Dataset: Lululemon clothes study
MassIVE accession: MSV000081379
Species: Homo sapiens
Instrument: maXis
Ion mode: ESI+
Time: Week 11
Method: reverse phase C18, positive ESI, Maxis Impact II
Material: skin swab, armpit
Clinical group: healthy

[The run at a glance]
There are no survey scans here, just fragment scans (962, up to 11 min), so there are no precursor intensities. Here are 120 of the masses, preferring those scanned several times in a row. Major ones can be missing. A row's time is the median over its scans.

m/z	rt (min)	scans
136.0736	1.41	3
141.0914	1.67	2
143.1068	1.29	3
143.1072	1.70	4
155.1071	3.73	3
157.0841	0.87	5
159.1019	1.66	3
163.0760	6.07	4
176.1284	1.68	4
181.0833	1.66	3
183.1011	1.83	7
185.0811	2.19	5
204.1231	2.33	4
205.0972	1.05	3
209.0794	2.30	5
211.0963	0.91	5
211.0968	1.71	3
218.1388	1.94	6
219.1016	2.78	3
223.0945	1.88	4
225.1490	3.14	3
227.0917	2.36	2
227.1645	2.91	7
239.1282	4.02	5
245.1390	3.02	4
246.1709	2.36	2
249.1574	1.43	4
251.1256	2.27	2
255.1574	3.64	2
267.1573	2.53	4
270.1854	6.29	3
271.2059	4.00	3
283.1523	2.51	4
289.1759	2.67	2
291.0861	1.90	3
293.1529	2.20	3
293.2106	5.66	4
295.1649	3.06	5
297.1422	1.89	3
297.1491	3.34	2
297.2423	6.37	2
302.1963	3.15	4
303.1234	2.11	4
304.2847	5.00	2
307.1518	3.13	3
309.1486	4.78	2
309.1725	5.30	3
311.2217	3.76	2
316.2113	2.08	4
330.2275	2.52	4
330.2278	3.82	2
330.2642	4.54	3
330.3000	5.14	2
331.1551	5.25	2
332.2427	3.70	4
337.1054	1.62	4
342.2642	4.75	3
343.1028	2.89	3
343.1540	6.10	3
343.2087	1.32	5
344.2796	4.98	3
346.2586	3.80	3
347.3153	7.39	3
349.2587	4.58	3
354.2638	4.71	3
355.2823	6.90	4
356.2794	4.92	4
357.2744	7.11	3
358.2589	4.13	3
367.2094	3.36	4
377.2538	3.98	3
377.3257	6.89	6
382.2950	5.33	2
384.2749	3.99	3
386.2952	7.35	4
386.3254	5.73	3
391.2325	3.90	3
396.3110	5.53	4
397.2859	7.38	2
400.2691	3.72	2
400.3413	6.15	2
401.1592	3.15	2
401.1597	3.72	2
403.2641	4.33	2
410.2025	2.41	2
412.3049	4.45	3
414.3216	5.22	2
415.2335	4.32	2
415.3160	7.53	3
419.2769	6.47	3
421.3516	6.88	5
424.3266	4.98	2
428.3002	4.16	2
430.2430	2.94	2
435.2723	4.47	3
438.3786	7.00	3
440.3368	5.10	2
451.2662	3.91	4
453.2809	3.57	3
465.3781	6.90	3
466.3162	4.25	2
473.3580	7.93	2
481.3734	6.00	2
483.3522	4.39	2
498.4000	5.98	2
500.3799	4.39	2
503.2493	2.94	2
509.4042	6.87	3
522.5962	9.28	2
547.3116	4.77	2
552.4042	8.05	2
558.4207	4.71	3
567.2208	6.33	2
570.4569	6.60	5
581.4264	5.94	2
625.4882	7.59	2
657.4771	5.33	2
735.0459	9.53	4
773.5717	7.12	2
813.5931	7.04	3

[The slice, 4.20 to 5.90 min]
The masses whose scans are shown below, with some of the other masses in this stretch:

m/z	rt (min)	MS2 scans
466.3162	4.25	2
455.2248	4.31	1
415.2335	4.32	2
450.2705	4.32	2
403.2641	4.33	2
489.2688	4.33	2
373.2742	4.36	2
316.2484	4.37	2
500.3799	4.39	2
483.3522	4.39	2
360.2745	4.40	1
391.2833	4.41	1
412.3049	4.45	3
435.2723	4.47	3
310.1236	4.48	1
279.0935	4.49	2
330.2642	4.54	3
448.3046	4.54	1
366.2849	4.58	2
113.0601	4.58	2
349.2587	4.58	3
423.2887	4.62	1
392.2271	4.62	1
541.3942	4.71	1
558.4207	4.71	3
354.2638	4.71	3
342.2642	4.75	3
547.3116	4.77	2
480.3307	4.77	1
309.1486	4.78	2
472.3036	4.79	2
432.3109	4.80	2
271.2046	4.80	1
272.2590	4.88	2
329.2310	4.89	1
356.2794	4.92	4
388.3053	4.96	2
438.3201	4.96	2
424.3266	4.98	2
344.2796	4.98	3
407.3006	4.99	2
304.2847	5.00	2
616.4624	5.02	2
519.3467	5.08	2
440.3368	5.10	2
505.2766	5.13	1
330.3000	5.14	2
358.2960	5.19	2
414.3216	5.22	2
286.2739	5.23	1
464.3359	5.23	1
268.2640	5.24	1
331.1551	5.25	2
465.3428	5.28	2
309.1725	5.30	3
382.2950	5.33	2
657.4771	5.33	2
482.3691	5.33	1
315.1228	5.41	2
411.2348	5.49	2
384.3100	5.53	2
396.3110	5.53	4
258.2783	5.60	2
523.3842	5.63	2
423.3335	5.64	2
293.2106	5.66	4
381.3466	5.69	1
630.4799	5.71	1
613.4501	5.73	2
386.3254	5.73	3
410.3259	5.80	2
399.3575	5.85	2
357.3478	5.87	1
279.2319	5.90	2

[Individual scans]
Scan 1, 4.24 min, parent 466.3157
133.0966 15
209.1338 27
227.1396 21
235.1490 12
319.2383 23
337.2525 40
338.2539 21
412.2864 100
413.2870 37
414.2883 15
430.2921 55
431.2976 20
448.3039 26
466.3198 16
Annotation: Level 3: C26H43NO6 | [M+H]+ | glycocholic acid or isomer | CC(CCC(=O)NCC(=O)O)C1CCC2C3C(O)CC4CC(O)CCC4(C)C3CC(O)C12C.
Peak assignments:
  209.1338: C16H17+
  337.2525: C24H33O+
  338.2539: C16H36NO6+
  412.2864: C26H38NO3+ loss of 3 H2O
  430.2921: C26H40NO4+ loss of 2 H2O
  448.3039: C26H42NO5+ loss of H2O
  466.3198: C26H44NO6+ precursor

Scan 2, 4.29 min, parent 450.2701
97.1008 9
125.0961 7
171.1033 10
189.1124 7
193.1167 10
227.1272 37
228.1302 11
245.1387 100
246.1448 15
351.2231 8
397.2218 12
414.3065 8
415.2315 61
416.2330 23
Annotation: The ion is C21H40NO9+. Estimated probability 0.99. Class: Glycerolipids.
Peak assignments:
  97.1008: C7H13+
  125.0961: C8H13O+
  171.1033: C9H15O3+
  189.1124: C9H17O4+
  227.1272: C12H19O4+
  245.1387: C12H21O5+
  397.2218: C21H33O7+ loss of 2 H2O + NH3
  415.2315: C21H35O8+ loss of H2O + NH3

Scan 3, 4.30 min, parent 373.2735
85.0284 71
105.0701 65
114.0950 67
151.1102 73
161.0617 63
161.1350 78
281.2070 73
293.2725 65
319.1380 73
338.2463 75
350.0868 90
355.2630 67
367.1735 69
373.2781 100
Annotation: Ion formula probably C24H37O3+. Some main peaks are unassigned, so the spectrum may be mixed.

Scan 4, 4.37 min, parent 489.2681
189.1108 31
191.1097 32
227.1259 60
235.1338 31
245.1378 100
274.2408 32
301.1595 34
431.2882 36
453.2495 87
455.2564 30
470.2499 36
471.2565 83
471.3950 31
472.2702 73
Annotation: The ion at 245.1378 would be the monomer if this is a proton-bound dimer. Neutral losses: H2O to 471.2565, 2 H2O to 453.2495. Formula: undetermined. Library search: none.

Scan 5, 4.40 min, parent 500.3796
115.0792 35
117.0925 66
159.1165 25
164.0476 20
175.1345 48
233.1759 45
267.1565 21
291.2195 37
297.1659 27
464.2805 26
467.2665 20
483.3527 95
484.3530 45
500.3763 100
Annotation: Ion formula probably C24H54NO9+.

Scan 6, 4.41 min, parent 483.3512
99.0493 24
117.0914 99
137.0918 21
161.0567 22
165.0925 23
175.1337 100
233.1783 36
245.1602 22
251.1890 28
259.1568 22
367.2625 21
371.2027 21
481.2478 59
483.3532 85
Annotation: The ion is C24H51O9+. A better scan would help confirm this.

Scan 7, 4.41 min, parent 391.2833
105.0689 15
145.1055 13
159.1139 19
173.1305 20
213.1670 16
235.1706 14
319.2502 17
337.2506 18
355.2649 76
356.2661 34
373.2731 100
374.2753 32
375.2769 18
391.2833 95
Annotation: The ion is C24H39O4+. Estimated probability 1.00.
Peak assignments:
  105.0689: C8H9+
  173.1305: C13H17+
  235.1706: C15H23O2+
  337.2506: C24H33O+ loss of 3 H2O
  355.2649: C24H35O2+ loss of 2 H2O
  373.2731: C24H37O3+ loss of H2O
  391.2833: C24H39O4+ precursor

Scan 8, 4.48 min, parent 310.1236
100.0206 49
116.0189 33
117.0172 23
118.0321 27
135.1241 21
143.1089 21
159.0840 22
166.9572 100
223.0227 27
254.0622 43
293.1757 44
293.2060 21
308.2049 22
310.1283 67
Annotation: Neutral losses: C4H8 to 254.0622. Formula: undetermined. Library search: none.

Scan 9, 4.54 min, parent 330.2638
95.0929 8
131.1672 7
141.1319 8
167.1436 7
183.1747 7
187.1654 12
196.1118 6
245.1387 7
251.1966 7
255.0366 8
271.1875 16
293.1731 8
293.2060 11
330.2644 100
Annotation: Ion formula probably C18H36NO4+. A better scan would help confirm this.

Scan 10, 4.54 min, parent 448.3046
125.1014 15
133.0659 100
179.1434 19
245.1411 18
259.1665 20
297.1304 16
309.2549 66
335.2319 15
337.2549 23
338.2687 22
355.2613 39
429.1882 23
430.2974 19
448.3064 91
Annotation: Ion formula probably C26H42NO5+. Estimated probability 0.81.
Peak assignments:
  133.0659: C9H9O+
  179.1434: C12H19O+
  259.1665: C17H23O2+
  309.2549: C23H33+
  337.2549: C24H33O+
  338.2687: C20H36NO3+
  355.2613: C24H35O2+ loss of C2H7NO3
  430.2974: C26H40NO4+ loss of H2O
  448.3064: C26H42NO5+ precursor

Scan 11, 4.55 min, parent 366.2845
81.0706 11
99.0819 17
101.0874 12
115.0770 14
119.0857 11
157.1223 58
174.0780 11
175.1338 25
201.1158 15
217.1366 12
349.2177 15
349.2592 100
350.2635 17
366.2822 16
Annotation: C18H40NO6+; most likely C18H36O6 as [M+NH4]+. No structure assigned. A better scan would help confirm this. Estimated probability 0.91.
Structure candidates for C18H36O6 [M+NH4]+, most likely first:
  CC1COC(C)COC(C)COC(C)COC(C)COC(C)CO1: 0.08
  1,5,9,13,17,21-hexaoxacyclotetracosane, C1COCCCOCCCOCCCOCCCOCCCOC1: 0.04
  C=CCOCC(C)OCC(C)OCC(C)OCC(C)OCC(C)O: 0.03
  none of these: 0.85
Peak assignments:
  81.0706: C6H9+
  99.0819: C6H11O+
  115.0770: C6H11O2+
  119.0857: C9H11+
  157.1223: C9H17O2+
  174.0780: C7H12NO4+
  175.1338: C9H19O3+
  349.2592: C18H37O6+ loss of NH3
  366.2822: C18H40NO6+ precursor

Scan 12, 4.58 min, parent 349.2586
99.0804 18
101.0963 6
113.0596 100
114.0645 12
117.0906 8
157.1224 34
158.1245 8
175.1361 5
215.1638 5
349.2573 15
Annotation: Comes out with scan 11, and together they fit one molecule, C18H36O6, as [M+NH4]+ there and [M+H]+ here. The ion is then C18H37O6+.
Peak assignments:
  99.0804: C6H11O+
  101.0963: C6H13O+
  113.0596: C6H9O2+
  117.0906: C6H13O2+
  157.1224: C9H17O2+
  215.1638: C12H23O3+
  349.2573: C18H37O6+ precursor

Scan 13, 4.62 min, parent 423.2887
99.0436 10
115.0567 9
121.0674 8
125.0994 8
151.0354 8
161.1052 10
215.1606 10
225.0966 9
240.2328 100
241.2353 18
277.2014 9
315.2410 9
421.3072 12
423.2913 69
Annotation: [M+H]+ of C20H42N2O5S; probably CCCCCCCCCCCC(=O)NCCC[N+](C)(C)CC(O)CS(=O)(=O)[O-] or a near isomer. Estimated probability 0.73.
Peak assignments:
  99.0436: C5H7O2+
  115.0567: C6H11S+
  121.0674: C5H13OS+
  151.0354: C3H7N2O5+
  225.0966: C12H17O2S+
  240.2328: C15H30NO+
  423.2913: C20H43N2O5S+ precursor

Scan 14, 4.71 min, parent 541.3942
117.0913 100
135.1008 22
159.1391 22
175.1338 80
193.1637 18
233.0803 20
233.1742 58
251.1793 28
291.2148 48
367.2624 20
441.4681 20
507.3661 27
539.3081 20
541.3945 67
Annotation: Likely PPG (9), CC(O)COC(C)COC(C)COC(C)COC(C)COC(C)COC(C)COC(C)COC(C)CO (C27H56O10, [M+H]+).

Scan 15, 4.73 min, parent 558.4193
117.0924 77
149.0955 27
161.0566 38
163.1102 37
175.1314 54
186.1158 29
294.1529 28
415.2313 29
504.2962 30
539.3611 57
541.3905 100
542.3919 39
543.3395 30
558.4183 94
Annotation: Comes out with scan 14, and the two masses fit one molecule, C27H56O10, as [M+H]+ there and [M+NH4]+ here. The ion is then C27H60NO10+.

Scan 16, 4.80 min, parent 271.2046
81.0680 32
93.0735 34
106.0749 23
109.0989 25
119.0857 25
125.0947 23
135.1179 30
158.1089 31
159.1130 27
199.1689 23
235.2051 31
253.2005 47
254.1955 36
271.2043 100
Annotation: Ion formula probably C19H27O+. Some main peaks are unassigned, so the spectrum may be mixed.

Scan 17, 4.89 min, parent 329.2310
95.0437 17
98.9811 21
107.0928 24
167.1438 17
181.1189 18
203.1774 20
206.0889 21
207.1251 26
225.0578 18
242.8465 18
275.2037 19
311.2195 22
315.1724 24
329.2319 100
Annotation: Ion formula probably C18H33O5+. Another ion of the same compound would help confirm this. Some main peaks are unassigned, so the spectrum may be mixed.

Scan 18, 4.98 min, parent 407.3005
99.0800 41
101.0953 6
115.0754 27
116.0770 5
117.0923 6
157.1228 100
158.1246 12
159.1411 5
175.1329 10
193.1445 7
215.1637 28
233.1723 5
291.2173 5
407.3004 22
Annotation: C21H43O7+; most likely C21H42O7 as [M+H]+. No structure assigned. Estimated probability 0.89.
Structure candidates for C21H42O7 [M+H]+, most likely first:
  C=CCOCC(C)OCC(C)OCC(C)OCC(C)OCC(C)OCC(C)O: 0.45
  none of these: 0.55
Peak assignments:
  99.0800: C6H11O+
  101.0953: C6H13O+
  115.0754: C6H11O2+
  117.0923: C6H13O2+
  157.1228: C9H17O2+
  175.1329: C9H19O3+
  193.1445: C9H21O4+
  215.1637: C12H23O3+
  233.1723: C12H25O4+
  291.2173: C15H31O5+
  407.3004: C21H43O7+ precursor

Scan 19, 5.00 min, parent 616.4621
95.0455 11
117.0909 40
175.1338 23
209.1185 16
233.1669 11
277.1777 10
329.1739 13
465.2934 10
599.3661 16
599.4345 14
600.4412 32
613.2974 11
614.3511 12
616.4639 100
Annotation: Ion formula probably C30H66NO11+. A better scan would help confirm this.

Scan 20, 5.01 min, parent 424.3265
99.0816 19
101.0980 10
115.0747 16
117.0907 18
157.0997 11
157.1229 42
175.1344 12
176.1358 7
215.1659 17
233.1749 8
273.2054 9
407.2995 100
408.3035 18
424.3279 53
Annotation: Appears at about the same time as scan 18, and together they fit one molecule, C21H42O7, as [M+H]+ there and [M+NH4]+ here. So this ion is probably C21H46NO7+.
Structure candidates for C21H42O7 [M+NH4]+, most likely first:
  C=CCOCC(C)OCC(C)OCC(C)OCC(C)OCC(C)OCC(C)O: 0.48
  1,5,9,13,17,21,25-heptaoxacyclooctacosane, C1COCCCOCCCOCCCOCCCOCCCOCCCOC1: 0.03
  none of these: 0.49
Peak assignments:
  99.0816: C6H11O+
  101.0980: C6H13O+
  115.0747: C6H11O2+
  117.0907: C6H13O2+
  157.0997: C12H13+
  157.1229: C9H17O2+
  175.1344: C9H19O3+
  215.1659: C12H23O3+
  233.1749: C12H25O4+
  407.2995: C21H43O7+ loss of NH3
  424.3279: C21H46NO7+ precursor

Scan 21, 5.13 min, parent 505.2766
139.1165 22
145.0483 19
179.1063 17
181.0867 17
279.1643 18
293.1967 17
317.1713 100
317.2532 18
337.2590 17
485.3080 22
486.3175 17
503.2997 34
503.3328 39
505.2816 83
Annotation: Formula: undetermined. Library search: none.

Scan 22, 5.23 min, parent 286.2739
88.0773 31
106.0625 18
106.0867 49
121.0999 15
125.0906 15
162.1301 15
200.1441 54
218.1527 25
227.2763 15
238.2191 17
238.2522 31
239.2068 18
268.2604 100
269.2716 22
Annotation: Ion formula probably C17H36NO2+.

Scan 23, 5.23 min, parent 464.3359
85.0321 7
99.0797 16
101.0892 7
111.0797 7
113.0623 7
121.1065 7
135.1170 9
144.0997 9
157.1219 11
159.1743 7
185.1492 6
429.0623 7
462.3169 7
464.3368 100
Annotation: Ion formula probably C27H46NO5+.

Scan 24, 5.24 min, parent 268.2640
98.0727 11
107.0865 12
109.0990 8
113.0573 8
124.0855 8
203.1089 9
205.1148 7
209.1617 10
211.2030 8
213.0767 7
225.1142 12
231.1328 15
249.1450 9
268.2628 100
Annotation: Ion formula probably C17H34NO+. Another ion of the same compound would help confirm this.

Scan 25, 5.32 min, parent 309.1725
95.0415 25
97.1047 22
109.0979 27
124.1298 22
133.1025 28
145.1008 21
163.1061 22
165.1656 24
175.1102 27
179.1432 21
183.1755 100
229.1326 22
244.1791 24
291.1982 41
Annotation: Ion formula probably C14H29O5S+. Some main peaks are unassigned, so the spectrum may be mixed.

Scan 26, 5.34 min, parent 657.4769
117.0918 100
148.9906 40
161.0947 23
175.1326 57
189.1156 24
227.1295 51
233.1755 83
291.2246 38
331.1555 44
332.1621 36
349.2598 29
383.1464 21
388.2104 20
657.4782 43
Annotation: The ion is C33H69O12+. A better scan would help confirm this.

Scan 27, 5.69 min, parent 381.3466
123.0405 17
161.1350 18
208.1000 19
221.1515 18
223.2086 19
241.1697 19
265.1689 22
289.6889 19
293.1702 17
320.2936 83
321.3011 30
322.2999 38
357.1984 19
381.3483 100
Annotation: Ion formula probably C23H45N2O2+. A better scan would help confirm this. Some main peaks are unassigned, so the spectrum may be mixed.

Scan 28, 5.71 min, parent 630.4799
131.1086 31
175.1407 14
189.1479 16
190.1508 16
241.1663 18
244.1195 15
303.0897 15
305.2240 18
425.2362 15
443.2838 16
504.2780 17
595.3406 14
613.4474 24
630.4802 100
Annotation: Ion formula probably C31H68NO11+. Another ion of the same compound would help confirm this.

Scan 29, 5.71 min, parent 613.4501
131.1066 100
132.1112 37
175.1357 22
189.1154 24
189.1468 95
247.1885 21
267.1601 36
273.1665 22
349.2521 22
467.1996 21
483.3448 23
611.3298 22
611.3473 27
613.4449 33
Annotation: Ion formula probably C31H65O11+. A better scan would help confirm this.

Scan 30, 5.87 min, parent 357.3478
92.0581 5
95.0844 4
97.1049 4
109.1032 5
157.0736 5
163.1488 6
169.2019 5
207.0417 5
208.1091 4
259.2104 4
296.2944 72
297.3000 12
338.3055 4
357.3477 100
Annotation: The ion is C21H45N2O2+. A better scan would help confirm this. Estimated probability 0.96.
Structure candidates for C21H44N2O2 [M+H]+, most likely first:
  3-(hexadecanoylamino)-N,N-dimethylpropan-1-amine oxide, CCCCCCCCCCCCCCCC(=O)NCCC[N+](C)(C)[O-]: 0.10
  N-[3-(2-hydroxyethylamino)propyl]hexadecanamide, CCCCCCCCCCCCCCCC(=O)NCCCNCCO: 0.06
  N-[2-(2-hydroxyethylamino)ethyl]heptadecanamide, CCCCCCCCCCCCCCCCC(=O)NCCNCCO: 0.06
  none of these: 0.78
Peak assignments:
  95.0844: C7H11+
  163.1488: C12H19+
  296.2944: C19H38NO+ loss of C2H7NO
  357.3477: C21H45N2O2+ precursor

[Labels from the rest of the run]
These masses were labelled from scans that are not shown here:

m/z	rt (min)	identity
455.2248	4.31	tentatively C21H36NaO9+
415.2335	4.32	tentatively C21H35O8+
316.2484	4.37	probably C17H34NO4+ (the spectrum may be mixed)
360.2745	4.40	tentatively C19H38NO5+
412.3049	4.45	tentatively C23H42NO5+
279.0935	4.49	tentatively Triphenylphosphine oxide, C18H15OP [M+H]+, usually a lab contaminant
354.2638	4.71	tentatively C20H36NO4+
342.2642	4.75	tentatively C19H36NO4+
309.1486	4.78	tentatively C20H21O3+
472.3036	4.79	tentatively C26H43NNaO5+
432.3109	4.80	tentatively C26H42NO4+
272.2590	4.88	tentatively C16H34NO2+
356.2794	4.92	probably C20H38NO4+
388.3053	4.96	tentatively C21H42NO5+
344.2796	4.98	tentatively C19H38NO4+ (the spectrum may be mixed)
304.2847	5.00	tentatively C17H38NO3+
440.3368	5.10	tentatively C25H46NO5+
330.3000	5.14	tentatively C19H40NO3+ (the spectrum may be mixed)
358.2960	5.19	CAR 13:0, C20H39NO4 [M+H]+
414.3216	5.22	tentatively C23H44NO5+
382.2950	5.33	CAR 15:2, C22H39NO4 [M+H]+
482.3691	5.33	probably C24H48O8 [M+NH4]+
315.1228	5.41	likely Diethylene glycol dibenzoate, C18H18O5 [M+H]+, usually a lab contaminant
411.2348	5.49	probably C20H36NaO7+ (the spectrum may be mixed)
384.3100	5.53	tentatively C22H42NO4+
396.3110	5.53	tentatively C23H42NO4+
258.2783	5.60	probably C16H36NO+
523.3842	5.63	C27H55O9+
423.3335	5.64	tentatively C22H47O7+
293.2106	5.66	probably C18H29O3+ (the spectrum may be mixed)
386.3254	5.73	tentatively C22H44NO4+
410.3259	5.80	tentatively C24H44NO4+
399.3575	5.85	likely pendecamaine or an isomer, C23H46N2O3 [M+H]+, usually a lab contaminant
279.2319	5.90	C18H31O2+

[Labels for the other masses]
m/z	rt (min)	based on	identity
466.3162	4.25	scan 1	tentatively glycocholic acid or an isomer, C26H43NO6 [M+H]+
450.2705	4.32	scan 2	C21H40NO9+
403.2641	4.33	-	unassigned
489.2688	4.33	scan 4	unassigned
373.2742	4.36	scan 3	tentatively C24H37O3+ (the spectrum may be mixed)
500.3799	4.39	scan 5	tentatively C24H54NO9+
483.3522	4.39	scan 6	probably C24H51O9+
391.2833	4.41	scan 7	C24H39O4+
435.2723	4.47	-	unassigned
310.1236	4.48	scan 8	unassigned
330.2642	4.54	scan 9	tentatively C18H36NO4+
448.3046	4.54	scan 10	tentatively C26H42NO5+
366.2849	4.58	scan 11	probably C18H36O6 [M+NH4]+
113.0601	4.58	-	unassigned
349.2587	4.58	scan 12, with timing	probably [M+H]+ of the molecule that gives 366.2849 (C18H36O6)
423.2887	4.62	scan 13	likely CCCCCCCCCCCC(=O)NCCC[N+](C)(C)CC(O)CS(=O)(=O)[O-] or an isomer, C20H42N2O5S [M+H]+, usually a lab contaminant
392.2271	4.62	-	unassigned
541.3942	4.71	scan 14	likely PPG (9), C27H56O10 [M+H]+, usually a lab contaminant
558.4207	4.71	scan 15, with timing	probably [M+NH4]+ of the molecule that gives 541.3942 (likely PPG (9)), usually a lab contaminant
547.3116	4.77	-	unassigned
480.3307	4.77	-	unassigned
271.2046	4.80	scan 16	tentatively C19H27O+ (the spectrum may be mixed)
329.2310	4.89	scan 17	tentatively C18H33O5+ (the spectrum may be mixed)
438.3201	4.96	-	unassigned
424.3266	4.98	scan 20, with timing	probably [M+NH4]+ of the molecule that gives 407.3006 (C21H42O7)
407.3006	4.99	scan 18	probably C21H42O7 [M+H]+
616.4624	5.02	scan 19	tentatively C30H66NO11+
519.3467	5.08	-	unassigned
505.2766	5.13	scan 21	unassigned
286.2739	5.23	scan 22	tentatively C17H36NO2+
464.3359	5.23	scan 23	tentatively C27H46NO5+
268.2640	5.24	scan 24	tentatively C17H34NO+
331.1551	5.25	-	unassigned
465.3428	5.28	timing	probably [M+H]+ of the molecule that gives 482.3691 (C24H48O8)
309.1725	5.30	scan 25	tentatively C14H29O5S+ (the spectrum may be mixed)
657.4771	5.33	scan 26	probably C33H69O12+
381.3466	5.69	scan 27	tentatively C23H45N2O2+ (the spectrum may be mixed)
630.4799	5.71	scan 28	tentatively C31H68NO11+
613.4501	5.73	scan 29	tentatively C31H65O11+
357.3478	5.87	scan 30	probably C21H45N2O2+

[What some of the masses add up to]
- At 4.58 min, 2 masses probably come from one molecule, C18H36O6: 366.2849 [M+NH4]+ and 349.2587 [M+H]+.
- At 4.71 min, 2 masses probably come from one molecule, likely PPG (9) (C27H56O10), usually a lab contaminant: 541.3942 [M+H]+ and 558.4207 [M+NH4]+.
- At 4.99 min, 2 masses probably come from one molecule, C21H42O7: 407.3006 [M+H]+ and 424.3266 [M+NH4]+.
- At 5.33 min, 2 masses probably come from one molecule, C24H48O8: 482.3691 [M+NH4]+ and 465.3428 [M+H]+.